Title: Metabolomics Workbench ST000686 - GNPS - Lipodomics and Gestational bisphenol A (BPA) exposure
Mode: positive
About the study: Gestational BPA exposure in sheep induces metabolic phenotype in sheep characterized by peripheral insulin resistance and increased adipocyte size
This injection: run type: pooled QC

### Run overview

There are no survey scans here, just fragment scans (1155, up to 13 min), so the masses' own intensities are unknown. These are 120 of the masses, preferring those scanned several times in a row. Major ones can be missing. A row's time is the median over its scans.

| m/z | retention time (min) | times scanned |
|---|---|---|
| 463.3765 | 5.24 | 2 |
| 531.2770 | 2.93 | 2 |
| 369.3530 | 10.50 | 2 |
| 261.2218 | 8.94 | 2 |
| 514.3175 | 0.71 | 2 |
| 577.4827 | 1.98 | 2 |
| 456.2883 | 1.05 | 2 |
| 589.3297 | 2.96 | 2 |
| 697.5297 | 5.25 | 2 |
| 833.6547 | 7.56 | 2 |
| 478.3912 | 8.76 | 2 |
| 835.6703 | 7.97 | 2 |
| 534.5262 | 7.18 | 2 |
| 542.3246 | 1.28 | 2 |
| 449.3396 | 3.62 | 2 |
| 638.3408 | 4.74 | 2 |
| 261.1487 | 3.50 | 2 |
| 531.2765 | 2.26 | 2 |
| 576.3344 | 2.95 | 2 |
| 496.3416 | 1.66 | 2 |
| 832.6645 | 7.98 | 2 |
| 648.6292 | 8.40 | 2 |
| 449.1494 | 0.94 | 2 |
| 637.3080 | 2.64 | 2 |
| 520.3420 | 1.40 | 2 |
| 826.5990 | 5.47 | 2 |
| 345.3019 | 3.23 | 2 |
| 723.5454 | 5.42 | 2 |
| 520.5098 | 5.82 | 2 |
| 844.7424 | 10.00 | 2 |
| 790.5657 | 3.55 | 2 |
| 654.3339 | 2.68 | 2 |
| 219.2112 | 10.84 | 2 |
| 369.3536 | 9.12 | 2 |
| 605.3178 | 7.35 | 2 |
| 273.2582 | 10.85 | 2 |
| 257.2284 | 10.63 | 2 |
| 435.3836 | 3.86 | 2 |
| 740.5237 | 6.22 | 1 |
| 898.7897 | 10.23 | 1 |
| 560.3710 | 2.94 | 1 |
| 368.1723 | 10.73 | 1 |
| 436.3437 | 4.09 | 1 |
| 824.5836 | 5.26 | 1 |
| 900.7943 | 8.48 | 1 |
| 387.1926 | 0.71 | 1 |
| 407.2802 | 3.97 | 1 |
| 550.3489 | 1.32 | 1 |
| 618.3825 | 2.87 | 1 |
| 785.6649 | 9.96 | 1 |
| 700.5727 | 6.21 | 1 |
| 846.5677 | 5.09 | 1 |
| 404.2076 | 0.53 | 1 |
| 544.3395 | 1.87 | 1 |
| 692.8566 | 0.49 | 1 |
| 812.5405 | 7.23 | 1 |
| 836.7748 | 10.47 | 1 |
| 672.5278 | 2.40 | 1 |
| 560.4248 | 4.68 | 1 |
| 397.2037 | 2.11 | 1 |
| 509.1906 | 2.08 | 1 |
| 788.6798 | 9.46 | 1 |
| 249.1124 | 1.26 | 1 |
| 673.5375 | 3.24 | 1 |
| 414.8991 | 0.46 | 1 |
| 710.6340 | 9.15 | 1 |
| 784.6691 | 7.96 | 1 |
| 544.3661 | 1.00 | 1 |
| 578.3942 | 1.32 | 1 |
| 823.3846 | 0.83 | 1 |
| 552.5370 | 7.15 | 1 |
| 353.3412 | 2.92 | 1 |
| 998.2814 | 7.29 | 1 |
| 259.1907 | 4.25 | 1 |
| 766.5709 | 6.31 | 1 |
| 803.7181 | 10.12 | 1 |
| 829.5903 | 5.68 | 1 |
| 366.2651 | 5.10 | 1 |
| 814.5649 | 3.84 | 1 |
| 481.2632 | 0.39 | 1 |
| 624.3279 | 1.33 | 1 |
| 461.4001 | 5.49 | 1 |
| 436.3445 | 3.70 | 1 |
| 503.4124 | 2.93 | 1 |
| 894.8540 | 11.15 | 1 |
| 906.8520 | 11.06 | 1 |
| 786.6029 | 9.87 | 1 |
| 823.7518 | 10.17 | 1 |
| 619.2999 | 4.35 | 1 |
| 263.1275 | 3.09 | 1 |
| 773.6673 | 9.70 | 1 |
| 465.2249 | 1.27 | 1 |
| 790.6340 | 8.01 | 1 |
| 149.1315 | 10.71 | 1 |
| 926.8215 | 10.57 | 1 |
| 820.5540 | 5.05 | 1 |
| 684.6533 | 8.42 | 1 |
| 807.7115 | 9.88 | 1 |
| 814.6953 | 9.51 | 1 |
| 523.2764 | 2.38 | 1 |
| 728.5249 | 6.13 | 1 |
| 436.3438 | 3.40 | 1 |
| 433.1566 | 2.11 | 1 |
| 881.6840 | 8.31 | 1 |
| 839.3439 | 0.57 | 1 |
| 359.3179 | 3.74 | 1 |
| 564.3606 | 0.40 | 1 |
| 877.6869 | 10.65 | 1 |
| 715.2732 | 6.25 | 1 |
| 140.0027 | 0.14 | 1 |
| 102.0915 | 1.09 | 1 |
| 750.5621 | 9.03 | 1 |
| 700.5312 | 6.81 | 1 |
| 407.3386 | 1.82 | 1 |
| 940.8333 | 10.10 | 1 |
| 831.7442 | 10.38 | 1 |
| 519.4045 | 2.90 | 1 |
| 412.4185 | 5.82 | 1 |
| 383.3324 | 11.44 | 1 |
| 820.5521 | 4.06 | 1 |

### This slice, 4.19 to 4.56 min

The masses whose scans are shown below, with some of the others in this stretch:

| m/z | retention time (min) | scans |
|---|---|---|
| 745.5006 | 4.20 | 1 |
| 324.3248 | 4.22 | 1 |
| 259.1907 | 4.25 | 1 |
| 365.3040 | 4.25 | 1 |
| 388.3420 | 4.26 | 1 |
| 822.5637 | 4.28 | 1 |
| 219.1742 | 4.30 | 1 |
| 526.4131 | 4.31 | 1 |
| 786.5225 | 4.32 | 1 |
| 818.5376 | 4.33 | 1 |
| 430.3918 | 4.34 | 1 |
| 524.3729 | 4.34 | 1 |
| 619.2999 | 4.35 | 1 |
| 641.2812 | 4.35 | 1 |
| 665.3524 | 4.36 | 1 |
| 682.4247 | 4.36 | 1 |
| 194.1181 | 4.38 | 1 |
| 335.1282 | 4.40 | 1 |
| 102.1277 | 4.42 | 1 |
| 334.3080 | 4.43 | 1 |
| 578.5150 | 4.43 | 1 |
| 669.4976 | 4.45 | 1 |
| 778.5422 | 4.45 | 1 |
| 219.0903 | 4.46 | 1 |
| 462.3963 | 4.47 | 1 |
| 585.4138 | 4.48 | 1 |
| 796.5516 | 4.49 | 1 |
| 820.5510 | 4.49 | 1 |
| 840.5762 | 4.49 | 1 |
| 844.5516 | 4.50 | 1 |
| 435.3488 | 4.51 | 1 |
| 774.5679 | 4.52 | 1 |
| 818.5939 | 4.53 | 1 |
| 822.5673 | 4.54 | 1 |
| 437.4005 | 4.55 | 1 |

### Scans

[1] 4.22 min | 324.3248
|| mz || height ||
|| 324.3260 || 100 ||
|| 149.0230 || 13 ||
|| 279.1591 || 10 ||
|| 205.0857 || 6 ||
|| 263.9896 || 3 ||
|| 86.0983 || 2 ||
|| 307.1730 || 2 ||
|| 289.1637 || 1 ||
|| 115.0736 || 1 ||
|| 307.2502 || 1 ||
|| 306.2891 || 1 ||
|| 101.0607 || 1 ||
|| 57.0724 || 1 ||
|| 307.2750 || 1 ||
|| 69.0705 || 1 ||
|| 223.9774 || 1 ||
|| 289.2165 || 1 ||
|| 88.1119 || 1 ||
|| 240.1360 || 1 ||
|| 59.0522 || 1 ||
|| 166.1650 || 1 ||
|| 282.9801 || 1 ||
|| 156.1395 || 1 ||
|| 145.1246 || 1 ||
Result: By mass alone: 101.0607 C5H9O2+, 88.1119 C5H14N+, 69.0705 C5H9+.

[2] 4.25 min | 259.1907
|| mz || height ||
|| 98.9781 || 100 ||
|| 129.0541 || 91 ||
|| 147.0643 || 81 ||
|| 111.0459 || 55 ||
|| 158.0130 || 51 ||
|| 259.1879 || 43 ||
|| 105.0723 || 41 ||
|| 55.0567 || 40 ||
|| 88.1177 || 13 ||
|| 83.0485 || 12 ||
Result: Ion formula C14H27O4+; adduct and structure open.

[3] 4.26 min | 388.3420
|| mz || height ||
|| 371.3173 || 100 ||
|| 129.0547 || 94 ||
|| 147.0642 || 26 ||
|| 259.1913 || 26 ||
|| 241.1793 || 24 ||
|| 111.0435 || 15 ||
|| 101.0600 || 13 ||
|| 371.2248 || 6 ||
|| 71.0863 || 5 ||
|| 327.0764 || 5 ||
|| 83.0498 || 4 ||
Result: [M+NH4]+ of C22H42O4, probably Di(2-ethylhexyl) adipate, CCCCC(CC)COC(=O)CCCCC(=O)OCC(CC)CCCC. Likely class: Fatty Acyls.
Annotated peaks:
371.3173 C22H43O4+ loss of NH3
259.1913 C14H27O4+ (piece *OC(=O)CCCCC(=O)OCC(CC)CCCC)
129.0547 C6H9O3+
111.0435 C6H7O2+
101.0600 C5H9O2+
83.0498 C5H7O+
71.0863 C5H11+
Chance of each structure for C22H42O4 [M+NH4]+:
Di(2-ethylhexyl) adipate, CCCCC(CC)COC(=O)CCCCC(=O)OCC(CC)CCCC 0.84
Dioctyl adipate, CCCCCCCCOC(=O)CCCCC(=O)OCCCCCCCC 0.07
something else 0.09

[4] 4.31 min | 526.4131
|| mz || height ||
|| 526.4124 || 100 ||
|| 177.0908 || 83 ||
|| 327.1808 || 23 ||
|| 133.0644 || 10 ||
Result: Formula C30H55NO6 ([M+H]+), rings plus double bonds: 4. No structure assigned.
Annotated peaks:
526.4124 C30H56NO6+ precursor
327.1808 C17H27O6+ loss of C13H29N
177.0908 C11H13O2+
133.0644 C9H9O+

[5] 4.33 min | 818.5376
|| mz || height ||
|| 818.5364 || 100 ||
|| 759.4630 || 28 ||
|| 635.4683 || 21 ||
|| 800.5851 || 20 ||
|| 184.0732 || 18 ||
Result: Ion formula probably C44H78NNaO9P+. Another ion of the same compound would help confirm this.

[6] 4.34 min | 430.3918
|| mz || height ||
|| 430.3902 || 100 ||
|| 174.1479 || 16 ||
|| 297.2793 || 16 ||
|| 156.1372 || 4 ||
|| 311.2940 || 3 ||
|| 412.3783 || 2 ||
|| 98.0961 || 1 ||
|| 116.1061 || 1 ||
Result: Ion C25H52NO4+, likely [M+H]+ of C25H51NO4; structure open. Likely class: Fatty Acyls.
Annotated peaks:
430.3902 C25H52NO4+ precursor
412.3783 C25H50NO3+ loss of H2O
311.2940 C20H39O2+ loss of C5H13NO2
297.2793 C19H37O2+ loss of C6H15NO2
116.1061 C6H14NO+
98.0961 C6H12N+
Chance of each structure for C25H51NO4 [M+H]+:
CCCCCCCCCCCCCCCC(=O)OC(C)CN(CC(C)O)CC(C)O (in silico) 0.17
something else 0.83

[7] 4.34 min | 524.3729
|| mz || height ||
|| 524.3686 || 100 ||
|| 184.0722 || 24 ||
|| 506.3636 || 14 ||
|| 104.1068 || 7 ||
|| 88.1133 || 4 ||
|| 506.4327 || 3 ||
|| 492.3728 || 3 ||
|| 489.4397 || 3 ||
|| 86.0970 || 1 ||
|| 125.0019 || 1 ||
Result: LPC 18:0, C26H54NO7P, [M+H]+; lysophosphatidylcholine by its class-specific fragments.
Annotated peaks:
524.3686 C26H55NO7P+ precursor
506.3636 C26H53NO6P+ loss of H2O
104.1068 C5H14NO+
86.0970 C5H12N+

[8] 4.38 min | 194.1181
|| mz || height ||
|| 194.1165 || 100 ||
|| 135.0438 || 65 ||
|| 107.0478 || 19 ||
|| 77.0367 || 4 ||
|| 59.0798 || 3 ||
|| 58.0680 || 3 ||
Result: Ion formula probably C11H16NO2+. The call may need more than this one scan.
Annotated peaks:
194.1165 C11H16NO2+ precursor
135.0438 C8H7O2+ loss of C3H9N

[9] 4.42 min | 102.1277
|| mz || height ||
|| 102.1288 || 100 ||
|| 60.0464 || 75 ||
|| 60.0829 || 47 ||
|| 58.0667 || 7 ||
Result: Ion formula probably C6H16N+.

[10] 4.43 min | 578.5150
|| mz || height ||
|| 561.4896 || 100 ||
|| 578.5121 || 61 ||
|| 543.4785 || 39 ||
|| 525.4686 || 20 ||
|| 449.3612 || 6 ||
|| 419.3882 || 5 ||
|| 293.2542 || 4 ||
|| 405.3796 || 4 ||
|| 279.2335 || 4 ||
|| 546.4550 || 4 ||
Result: Ion C36H68NO4+, likely [M+NH4]+ of C36H64O4; structure open.
Annotated peaks:
578.5121 C36H68NO4+ precursor
561.4896 C36H65O4+ loss of NH3
543.4785 C36H63O3+ loss of H2O + NH3
525.4686 C36H61O2+ loss of 2 H2O + NH3
449.3612 C28H49O4+ loss of C8H19N
419.3882 C28H51O2+ loss of C8H17NO2
279.2335 C18H31O2+

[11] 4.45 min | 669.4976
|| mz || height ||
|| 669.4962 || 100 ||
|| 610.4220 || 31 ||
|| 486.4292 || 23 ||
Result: Tentatively the lipid SM 30:1;O2 (C35H71N2O6P, [M+Na]+).
Annotated peaks:
669.4962 C35H71N2NaO6P+ precursor
610.4220 C32H62NNaO6P+ loss of C3H9N

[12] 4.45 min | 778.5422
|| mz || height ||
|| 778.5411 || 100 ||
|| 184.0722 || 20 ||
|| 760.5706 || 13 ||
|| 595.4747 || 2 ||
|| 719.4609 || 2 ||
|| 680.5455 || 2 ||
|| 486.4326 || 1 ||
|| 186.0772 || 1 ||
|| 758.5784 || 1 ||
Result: Ion formula C44H77NO8P+; adduct and structure open. Likely class: Glycerophospholipids.
Annotated peaks:
778.5411 C44H77NO8P+ precursor
719.4609 C41H68O8P+ loss of C3H9N
595.4747 C39H63O4+ loss of C5H14NO4P
486.4326 C32H56NO2+

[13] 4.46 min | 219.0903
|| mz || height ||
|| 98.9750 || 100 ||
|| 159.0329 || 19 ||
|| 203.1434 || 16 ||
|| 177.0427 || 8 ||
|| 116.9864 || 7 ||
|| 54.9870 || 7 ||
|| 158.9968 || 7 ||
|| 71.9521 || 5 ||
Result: Reads as metal adduct ion.

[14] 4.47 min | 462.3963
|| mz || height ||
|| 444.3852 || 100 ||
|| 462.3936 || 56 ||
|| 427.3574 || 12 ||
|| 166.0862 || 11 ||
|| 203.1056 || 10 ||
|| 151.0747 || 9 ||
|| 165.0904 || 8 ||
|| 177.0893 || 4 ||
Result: Ion formula probably C29H52NO3+.
Annotated peaks:
462.3936 C29H52NO3+ precursor
444.3852 C29H50NO2+ loss of H2O
427.3574 C29H47O2+ loss of H2O + NH3
203.1056 C13H15O2+
166.0862 C9H12NO2+
165.0904 C10H13O2+
151.0747 C9H11O2+

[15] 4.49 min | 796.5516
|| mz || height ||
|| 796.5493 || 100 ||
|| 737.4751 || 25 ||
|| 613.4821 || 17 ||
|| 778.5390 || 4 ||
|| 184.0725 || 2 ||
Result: Probably PC 34:2;O, C42H80NO9P, as [M+Na]+.
Annotated peaks:
796.5493 C42H80NNaO9P+ precursor
778.5390 C42H78NNaO8P+ loss of H2O
737.4751 C39H71NaO9P+ loss of C3H9N

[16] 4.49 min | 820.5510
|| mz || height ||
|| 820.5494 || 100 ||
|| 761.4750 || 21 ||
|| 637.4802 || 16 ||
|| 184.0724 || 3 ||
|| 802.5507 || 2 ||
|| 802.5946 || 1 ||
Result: Ion C44H80NNaO9P+, likely [M+Na]+ of C44H80NO9P; structure open. Likely class: Glycerophospholipids.
Annotated peaks:
820.5494 C44H80NNaO9P+ precursor
761.4750 C41H71NaO9P+ loss of C3H9N

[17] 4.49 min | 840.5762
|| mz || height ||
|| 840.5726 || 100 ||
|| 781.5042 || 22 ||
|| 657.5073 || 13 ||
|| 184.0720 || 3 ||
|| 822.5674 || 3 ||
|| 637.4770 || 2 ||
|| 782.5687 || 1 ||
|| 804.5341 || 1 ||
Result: Ion formula probably C46H83NO10P+. Another ion of the same compound would help confirm this.
Annotated peaks:
840.5726 C46H83NO10P+ precursor
822.5674 C46H81NO9P+ loss of H2O
782.5687 C44H81NO8P+ loss of C2H2O2
781.5042 C43H74O10P+ loss of C3H9N

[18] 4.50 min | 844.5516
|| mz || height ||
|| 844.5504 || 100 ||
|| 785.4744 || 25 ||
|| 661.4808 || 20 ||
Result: Probably PC 38:6;O, C46H80NO9P, as [M+Na]+.
Annotated peaks:
844.5504 C46H80NNaO9P+ precursor
785.4744 C43H71NaO9P+ loss of C3H9N

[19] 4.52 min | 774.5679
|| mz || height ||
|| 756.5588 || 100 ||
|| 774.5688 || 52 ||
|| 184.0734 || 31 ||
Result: Elutes with scan 15, and the two masses fit one molecule, C42H80NO9P, as [M+Na]+ there and [M+H]+ here. Probably PC 34:2;O, C42H80NO9P, as [M+H]+.
Annotated peaks:
774.5688 C42H81NO9P+ precursor
756.5588 C42H79NO8P+ loss of H2O
184.0734 C5H15NO4P+

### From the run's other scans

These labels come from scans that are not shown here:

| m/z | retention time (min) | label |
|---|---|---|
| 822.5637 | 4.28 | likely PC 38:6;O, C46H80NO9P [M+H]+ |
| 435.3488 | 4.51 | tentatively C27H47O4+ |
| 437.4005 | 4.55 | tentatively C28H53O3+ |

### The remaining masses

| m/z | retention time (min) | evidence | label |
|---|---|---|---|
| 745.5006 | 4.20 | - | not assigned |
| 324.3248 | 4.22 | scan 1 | not assigned |
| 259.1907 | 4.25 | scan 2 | probably C14H27O4+ |
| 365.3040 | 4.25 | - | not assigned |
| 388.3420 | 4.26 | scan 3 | likely Di(2-ethylhexyl) adipate, C22H42O4 [M+NH4]+, usually a lab contaminant |
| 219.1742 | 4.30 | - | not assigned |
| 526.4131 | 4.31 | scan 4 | probably C30H55NO6 [M+H]+ |
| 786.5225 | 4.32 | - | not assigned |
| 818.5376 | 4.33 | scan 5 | tentatively C44H78NNaO9P+ |
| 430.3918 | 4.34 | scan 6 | probably C25H51NO4 [M+H]+ |
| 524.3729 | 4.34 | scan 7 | LPC 18:0, C26H54NO7P [M+H]+ |
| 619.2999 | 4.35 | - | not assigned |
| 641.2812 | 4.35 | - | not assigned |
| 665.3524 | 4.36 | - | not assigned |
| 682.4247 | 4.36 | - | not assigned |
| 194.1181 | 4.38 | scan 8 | tentatively C11H16NO2+ |
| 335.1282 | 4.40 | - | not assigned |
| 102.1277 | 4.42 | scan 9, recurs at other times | tentatively C6H16N+ (perhaps background, or a peak's tail) |
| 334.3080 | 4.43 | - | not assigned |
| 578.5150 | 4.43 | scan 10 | probably C36H64O4 [M+NH4]+ |
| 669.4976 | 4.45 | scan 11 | tentatively SM 30:1;O2, C35H71N2O6P [M+Na]+ |
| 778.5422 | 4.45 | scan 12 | C44H77NO8P+ |
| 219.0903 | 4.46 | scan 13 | probably a metal adduct ion |
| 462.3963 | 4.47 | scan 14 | tentatively C29H52NO3+ |
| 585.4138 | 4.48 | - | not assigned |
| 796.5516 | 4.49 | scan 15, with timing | probably [M+Na]+ of the molecule that gives 774.5679 (likely PC 34:2;O) |
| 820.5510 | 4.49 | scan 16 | probably C44H80NO9P [M+Na]+ |
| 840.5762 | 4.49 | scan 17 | tentatively C46H83NO10P+ |
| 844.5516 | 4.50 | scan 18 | likely PC 38:6;O, C46H80NO9P [M+Na]+ |
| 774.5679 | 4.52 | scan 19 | likely PC 34:2;O, C42H80NO9P [M+H]+ |
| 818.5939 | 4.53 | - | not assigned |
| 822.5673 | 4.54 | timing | probably [M+H]+ of the molecule that gives 844.5516 (likely PC 38:6;O) |

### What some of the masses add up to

- At 4.50 min, 2 masses probably come from one molecule, likely PC 38:6;O (C46H80NO9P): 844.5516 [M+Na]+ and 822.5673 [M+H]+.
- At 4.52 min, 2 masses probably come from one molecule, likely PC 34:2;O (C42H80NO9P): 774.5679 [M+H]+ and 796.5516 [M+Na]+.